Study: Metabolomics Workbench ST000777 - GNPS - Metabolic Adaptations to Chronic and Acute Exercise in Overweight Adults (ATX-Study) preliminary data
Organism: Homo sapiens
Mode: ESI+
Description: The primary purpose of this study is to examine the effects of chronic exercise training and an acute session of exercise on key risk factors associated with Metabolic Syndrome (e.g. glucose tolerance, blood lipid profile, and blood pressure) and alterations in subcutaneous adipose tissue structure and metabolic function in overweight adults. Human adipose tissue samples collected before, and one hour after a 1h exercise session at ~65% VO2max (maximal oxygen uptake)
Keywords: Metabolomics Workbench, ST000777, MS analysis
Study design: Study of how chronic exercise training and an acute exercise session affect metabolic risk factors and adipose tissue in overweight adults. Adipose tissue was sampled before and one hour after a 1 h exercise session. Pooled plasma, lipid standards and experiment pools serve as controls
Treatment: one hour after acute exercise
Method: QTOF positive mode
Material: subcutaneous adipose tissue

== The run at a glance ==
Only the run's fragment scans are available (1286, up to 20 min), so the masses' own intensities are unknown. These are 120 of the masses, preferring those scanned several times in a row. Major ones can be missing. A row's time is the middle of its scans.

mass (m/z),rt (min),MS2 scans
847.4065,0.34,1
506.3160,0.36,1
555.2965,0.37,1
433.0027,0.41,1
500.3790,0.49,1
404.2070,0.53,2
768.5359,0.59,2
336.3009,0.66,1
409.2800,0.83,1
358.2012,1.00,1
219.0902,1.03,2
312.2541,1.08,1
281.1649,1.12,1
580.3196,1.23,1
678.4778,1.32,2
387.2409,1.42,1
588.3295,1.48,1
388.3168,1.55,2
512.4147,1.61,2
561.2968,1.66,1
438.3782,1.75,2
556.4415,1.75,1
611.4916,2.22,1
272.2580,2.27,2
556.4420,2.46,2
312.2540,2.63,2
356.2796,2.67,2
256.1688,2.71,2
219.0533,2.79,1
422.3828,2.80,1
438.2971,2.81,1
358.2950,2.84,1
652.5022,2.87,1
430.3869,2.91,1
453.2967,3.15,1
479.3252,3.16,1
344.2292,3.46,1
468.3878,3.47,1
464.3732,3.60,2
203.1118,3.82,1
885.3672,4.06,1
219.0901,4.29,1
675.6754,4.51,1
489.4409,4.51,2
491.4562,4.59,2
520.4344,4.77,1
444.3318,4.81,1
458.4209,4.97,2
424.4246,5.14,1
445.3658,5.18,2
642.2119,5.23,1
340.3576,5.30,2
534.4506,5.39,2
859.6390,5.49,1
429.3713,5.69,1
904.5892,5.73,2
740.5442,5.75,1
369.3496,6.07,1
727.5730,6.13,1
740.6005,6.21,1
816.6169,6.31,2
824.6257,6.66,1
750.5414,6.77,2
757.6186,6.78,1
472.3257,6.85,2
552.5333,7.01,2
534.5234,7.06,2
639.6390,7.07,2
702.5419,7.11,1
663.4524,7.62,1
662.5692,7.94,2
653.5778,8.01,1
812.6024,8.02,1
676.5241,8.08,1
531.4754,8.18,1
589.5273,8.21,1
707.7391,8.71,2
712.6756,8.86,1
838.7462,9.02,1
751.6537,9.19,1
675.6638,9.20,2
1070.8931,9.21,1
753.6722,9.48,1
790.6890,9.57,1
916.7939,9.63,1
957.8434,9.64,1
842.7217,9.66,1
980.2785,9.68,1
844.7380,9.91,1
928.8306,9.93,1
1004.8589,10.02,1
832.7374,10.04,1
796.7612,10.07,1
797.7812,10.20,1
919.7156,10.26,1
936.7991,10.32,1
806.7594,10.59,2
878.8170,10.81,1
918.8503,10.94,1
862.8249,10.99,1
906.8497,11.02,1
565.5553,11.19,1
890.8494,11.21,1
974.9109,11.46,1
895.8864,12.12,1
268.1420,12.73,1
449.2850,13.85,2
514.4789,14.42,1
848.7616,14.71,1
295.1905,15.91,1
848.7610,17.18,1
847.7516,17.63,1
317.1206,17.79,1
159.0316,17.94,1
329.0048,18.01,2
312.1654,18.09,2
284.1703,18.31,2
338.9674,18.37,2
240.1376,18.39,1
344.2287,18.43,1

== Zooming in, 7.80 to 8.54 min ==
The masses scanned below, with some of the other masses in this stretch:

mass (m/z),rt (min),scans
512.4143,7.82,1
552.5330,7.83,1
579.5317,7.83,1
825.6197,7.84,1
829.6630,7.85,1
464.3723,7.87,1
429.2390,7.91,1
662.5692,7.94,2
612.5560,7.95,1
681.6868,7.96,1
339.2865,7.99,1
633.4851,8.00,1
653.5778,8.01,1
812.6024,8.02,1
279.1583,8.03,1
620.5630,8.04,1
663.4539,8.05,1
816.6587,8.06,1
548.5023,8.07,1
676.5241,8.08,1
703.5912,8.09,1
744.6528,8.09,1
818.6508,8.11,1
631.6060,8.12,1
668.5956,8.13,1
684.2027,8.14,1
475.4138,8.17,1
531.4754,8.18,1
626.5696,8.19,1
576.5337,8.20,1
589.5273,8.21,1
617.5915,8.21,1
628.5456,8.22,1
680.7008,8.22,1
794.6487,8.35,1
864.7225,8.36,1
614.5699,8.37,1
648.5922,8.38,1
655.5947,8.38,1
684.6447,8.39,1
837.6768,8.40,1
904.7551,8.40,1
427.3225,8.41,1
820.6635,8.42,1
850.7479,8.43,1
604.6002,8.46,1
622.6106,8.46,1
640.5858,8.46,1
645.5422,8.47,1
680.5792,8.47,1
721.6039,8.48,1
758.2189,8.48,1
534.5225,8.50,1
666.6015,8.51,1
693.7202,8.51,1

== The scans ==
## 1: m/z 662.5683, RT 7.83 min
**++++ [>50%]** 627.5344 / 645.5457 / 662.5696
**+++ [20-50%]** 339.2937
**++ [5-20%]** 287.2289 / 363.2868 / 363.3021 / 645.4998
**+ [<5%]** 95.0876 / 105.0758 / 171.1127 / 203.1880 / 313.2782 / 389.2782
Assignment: Ion formula C41H76NO5+; adduct and structure open. This scan alone may not settle the call. (p = 0.96).
Fragment ions:
  339.2937: C24H37N+•
  627.5344: C41H71O4+ (H2O + NH3 lost)
  645.5457: C41H73O5+ (NH3 lost)
  662.5696: precursor

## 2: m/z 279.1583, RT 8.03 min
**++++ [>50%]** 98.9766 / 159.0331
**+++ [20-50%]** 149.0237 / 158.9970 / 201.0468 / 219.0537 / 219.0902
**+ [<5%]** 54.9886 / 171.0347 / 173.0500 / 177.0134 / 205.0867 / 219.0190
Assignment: Likely calcium adduct ion: CaC10H27N2O4+. (p = 0.73)

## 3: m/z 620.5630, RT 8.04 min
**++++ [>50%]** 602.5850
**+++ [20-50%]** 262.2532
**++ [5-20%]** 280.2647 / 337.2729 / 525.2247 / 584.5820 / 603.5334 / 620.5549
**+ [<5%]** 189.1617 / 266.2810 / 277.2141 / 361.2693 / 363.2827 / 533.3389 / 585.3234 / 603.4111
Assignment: Tentative composition C39H74NO4+. This ion alone may not settle the call.

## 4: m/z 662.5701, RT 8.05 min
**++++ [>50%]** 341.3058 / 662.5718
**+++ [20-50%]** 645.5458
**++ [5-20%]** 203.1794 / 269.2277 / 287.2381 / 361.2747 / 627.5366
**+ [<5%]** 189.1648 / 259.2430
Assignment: [M+NH4]+ of DG 18:0_20:4, C41H72O5 (rule-based lipid annotation).
Fragment ions:
  203.1794: C15H23+
  269.2277: C20H29+
  287.2381: C20H31O+
  341.3058: C21H41O3+
  361.2747: C23H37O3+
  627.5366: C41H71O4+ (H2O + NH3 lost)
  645.5458: C41H73O5+ (NH3 lost)
  662.5718: precursor

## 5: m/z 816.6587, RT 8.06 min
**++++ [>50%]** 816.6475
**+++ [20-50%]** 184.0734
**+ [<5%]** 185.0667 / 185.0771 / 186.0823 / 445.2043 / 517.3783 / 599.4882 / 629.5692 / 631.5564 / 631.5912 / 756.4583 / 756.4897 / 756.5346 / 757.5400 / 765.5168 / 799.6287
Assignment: A weak lead: SM 40:3;O3, C45H87N2O7P, [M+NH4]+. (p = 0.52).
Fragment ions:
  184.0734: C5H15NO4P+
  517.3783: C27H54N2O5P+
  631.5564: C36H76N2O4P+ (C9H15NO3 lost)
  799.6287: C45H88N2O7P+ (NH3 lost)

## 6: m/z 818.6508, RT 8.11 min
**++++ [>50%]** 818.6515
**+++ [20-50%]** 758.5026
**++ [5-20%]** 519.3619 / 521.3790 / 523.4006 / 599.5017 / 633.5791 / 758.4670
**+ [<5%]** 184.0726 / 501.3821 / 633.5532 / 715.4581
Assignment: Tentative composition C46H91NO8P+. What was isolated is the M+2 isotope of that ion.

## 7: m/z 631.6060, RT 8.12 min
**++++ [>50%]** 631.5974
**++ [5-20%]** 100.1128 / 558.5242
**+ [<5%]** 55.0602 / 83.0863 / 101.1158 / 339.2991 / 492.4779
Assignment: Small ions: 100.1128 C6H14N+, 83.0863 C6H11+. No confident formula. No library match.

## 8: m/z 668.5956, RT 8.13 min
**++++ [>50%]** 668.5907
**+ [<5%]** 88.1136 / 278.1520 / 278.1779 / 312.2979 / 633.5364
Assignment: Ion formula C42H79NNaO3+; adduct and structure open. This ion alone may not settle the call.

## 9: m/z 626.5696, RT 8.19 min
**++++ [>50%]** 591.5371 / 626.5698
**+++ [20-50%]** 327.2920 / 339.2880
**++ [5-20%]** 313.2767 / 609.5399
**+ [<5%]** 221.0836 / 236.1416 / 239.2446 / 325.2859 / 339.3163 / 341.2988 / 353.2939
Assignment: Ion formula C38H76NO5+; adduct and structure open. (p = 1.00).
Fragment ions:
  339.2880: C21H39O3+
  591.5371: C38H71O4+ (H2O + NH3 lost)
  626.5698: precursor

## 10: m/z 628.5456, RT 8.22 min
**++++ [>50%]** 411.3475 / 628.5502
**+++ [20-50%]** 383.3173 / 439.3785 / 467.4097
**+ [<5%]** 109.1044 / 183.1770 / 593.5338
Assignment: Tentative composition C37H74NO6+.
Fragment ions:
  383.3173: C23H43O4+
  411.3475: C25H47O4+
  439.3785: C27H51O4+ (C10H23NO2 lost)
  467.4097: C29H55O4+ (C8H19NO2 lost)
  628.5502: precursor

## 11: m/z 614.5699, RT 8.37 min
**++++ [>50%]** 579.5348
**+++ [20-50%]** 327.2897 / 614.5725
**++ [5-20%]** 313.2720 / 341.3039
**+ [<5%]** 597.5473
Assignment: Lipid: DG 34:0 (C37H72O5, [M+NH4]+).
Fragment ions:
  313.2720: C19H37O3+
  327.2897: C20H39O3+
  341.3039: C21H41O3+
  579.5348: C37H71O4+ (H2O + NH3 lost)
  614.5725: precursor

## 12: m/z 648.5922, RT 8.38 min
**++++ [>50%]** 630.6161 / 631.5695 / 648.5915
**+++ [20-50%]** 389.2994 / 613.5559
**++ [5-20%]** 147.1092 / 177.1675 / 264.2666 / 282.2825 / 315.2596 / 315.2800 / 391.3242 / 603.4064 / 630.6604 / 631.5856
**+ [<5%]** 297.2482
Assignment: Mass differences fit NH3 to 631.5695, H2O + NH3 to 613.5559. No confident formula. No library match.

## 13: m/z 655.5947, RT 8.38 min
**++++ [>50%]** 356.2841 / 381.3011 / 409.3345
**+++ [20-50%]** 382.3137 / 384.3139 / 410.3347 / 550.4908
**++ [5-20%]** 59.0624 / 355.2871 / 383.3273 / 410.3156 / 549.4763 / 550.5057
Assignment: Tentative composition C39H79N2O5+. This ion alone may not settle the call.

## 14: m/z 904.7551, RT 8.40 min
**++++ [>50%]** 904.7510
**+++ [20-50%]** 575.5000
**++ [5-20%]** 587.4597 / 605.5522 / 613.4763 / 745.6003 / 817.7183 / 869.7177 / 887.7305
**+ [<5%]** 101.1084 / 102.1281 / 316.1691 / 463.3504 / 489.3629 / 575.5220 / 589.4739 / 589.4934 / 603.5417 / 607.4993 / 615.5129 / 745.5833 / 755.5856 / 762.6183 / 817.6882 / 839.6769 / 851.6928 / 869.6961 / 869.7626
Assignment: Mass differences fit NH3 to 887.7305, H2O + NH3 to 869.7177. Small ions: 102.1281 C6H16N+. No confident formula. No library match.

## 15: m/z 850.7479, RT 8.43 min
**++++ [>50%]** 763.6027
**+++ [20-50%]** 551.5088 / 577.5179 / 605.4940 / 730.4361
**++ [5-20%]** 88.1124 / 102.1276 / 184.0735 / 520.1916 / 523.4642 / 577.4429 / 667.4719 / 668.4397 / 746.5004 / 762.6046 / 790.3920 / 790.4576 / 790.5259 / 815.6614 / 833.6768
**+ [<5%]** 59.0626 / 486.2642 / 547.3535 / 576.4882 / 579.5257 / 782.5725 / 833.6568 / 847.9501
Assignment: Small ions: 102.1276 C6H16N+, 88.1124 C5H14N+. No confident formula. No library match.

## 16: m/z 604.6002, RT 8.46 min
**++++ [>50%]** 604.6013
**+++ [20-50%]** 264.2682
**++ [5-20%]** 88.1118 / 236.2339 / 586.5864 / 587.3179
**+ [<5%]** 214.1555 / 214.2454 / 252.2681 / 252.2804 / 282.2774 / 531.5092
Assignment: Fragments are those of a ceramide. Mass fits Cer 18:1;O2/22:0, C40H79NO3, as [M+H-H2O]+. Double-bond positions are not determined.
Fragment ions:
  88.1118: C5H14N+
  252.2681: C17H34N+
  264.2682: C18H34N+
  604.6013: precursor

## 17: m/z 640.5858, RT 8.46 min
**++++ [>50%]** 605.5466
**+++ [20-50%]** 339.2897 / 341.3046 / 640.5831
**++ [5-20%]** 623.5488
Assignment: [M+NH4]+ of DG 18:0_18:1, C39H74O5 (rule-based lipid annotation).
Fragment ions:
  339.2897: C21H39O3+
  341.3046: C21H41O3+
  640.5831: precursor

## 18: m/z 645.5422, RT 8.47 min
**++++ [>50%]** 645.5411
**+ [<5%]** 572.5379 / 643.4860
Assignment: Elutes with scan 17, and the two masses fit one molecule, C39H74O5, as [M+NH4]+ there and [M+Na]+ here. So this ion is probably C39H74NaO5+.

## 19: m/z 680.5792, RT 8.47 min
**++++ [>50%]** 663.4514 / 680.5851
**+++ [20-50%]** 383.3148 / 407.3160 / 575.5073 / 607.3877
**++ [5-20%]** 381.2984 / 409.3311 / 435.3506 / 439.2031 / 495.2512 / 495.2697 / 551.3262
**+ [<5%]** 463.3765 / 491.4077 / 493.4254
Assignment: Ion formula C41H78NO6+; adduct and structure open.

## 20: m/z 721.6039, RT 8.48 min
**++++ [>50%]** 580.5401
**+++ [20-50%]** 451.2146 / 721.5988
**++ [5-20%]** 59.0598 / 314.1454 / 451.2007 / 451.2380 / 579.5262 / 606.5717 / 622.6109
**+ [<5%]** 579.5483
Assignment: Tentative composition C43H81N2O6+. This ion alone may not settle the call. (p = 0.75).
Fragment ions:
  59.0598: C2H7N2+
  622.6109: C40H80NO3+ (C3HNO3 lost)

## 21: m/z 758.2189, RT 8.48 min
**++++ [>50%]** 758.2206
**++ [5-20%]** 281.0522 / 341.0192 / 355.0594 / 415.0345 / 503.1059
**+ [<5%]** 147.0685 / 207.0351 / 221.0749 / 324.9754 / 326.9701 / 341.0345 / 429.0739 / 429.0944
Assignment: Likely siloxane background ion. (p = 0.95)

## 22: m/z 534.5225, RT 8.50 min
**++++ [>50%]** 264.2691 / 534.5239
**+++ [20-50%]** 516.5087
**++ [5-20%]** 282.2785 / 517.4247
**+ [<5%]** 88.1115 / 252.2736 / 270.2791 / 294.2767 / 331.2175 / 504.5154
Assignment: ceramide; Cer 18:1;O2/17:0; C35H69NO3; [M+H-H2O]+.
Fragment ions:
  264.2691: C18H34N+
  282.2785: C18H36NO+
  534.5239: precursor

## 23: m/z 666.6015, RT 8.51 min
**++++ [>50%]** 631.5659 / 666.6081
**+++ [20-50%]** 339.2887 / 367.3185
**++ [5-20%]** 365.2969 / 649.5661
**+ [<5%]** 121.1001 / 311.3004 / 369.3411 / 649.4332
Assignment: [M+NH4]+ of DG 18:1_20:1, C41H76O5 (rule-based lipid annotation). Double-bond positions are not determined.
Fragment ions:
  339.2887: C21H39O3+
  367.3185: C23H43O3+
  631.5659: C41H75O4+ (H2O + NH3 lost)
  666.6081: precursor

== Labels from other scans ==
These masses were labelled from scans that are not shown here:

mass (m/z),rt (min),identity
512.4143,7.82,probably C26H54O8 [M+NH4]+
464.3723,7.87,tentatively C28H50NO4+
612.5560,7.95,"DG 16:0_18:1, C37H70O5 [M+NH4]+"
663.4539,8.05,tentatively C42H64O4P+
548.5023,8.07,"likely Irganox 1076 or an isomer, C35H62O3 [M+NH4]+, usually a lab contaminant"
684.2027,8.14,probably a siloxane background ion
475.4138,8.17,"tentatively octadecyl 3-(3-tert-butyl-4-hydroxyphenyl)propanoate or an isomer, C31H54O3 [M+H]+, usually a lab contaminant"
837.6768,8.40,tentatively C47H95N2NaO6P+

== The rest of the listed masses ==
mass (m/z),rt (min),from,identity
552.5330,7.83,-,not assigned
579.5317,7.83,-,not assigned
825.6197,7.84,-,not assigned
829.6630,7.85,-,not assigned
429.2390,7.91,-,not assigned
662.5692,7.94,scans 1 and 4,"DG 18:0_20:4, C41H72O5 [M+NH4]+"
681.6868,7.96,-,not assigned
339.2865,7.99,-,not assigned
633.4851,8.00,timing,probably [M+K]+ of the molecule that gives 612.5560 (DG 16:0_18:1)
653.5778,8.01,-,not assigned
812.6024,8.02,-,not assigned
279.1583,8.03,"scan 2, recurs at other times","probably a calcium adduct ion (perhaps background, or a peak's tail)"
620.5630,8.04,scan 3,tentatively C39H74NO4+
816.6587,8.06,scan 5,"tentatively SM 40:3;O3, C45H87N2O7P [M+NH4]+"
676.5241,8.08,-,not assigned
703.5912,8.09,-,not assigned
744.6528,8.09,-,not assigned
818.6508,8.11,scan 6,perhaps an isotope peak of C46H91NO8P+
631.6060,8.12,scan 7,not assigned
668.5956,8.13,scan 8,probably C42H79NNaO3+
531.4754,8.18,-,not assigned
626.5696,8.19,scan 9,C38H76NO5+
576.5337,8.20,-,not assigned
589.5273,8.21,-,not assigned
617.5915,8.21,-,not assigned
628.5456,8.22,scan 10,tentatively C37H74NO6+
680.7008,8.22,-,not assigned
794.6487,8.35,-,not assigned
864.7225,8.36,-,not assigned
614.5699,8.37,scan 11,"DG 34:0, C37H72O5 [M+NH4]+"
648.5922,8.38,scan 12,not assigned
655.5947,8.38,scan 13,tentatively C39H79N2O5+
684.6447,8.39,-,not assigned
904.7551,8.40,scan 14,not assigned
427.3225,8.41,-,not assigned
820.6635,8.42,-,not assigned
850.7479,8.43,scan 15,not assigned
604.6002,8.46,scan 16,"Cer 18:1;O2/22:0, C40H79NO3 [M+H-H2O]+"
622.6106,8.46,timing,probably [M+H]+ of the molecule that gives 604.6002 (Cer 18:1;O2/22:0)
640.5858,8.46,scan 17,"DG 18:0_18:1, C39H74O5 [M+NH4]+"
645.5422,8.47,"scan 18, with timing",probably [M+Na]+ of the molecule that gives 640.5858 (DG 18:0_18:1)
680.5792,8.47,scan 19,probably C41H78NO6+
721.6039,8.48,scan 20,tentatively C43H81N2O6+
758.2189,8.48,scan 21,probably a siloxane background ion
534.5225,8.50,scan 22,"Cer 18:1;O2/17:0, C35H69NO3 [M+H-H2O]+"
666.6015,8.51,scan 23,"DG 18:1_20:1, C41H76O5 [M+NH4]+"
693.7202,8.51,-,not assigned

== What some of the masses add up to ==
- At 7.95 min, 2 masses probably come from one molecule, DG 16:0_18:1 (C37H70O5): 612.5560 [M+NH4]+ and 633.4851 [M+K]+.
- At 8.46 min, 2 masses probably come from one molecule, Cer 18:1;O2/22:0 (C40H79NO3): 604.6002 [M+H-H2O]+ and 622.6106 [M+H]+.
- At 8.46 min, 2 masses probably come from one molecule, DG 18:0_18:1 (C39H74O5): 640.5858 [M+NH4]+ and 645.5422 [M+Na]+.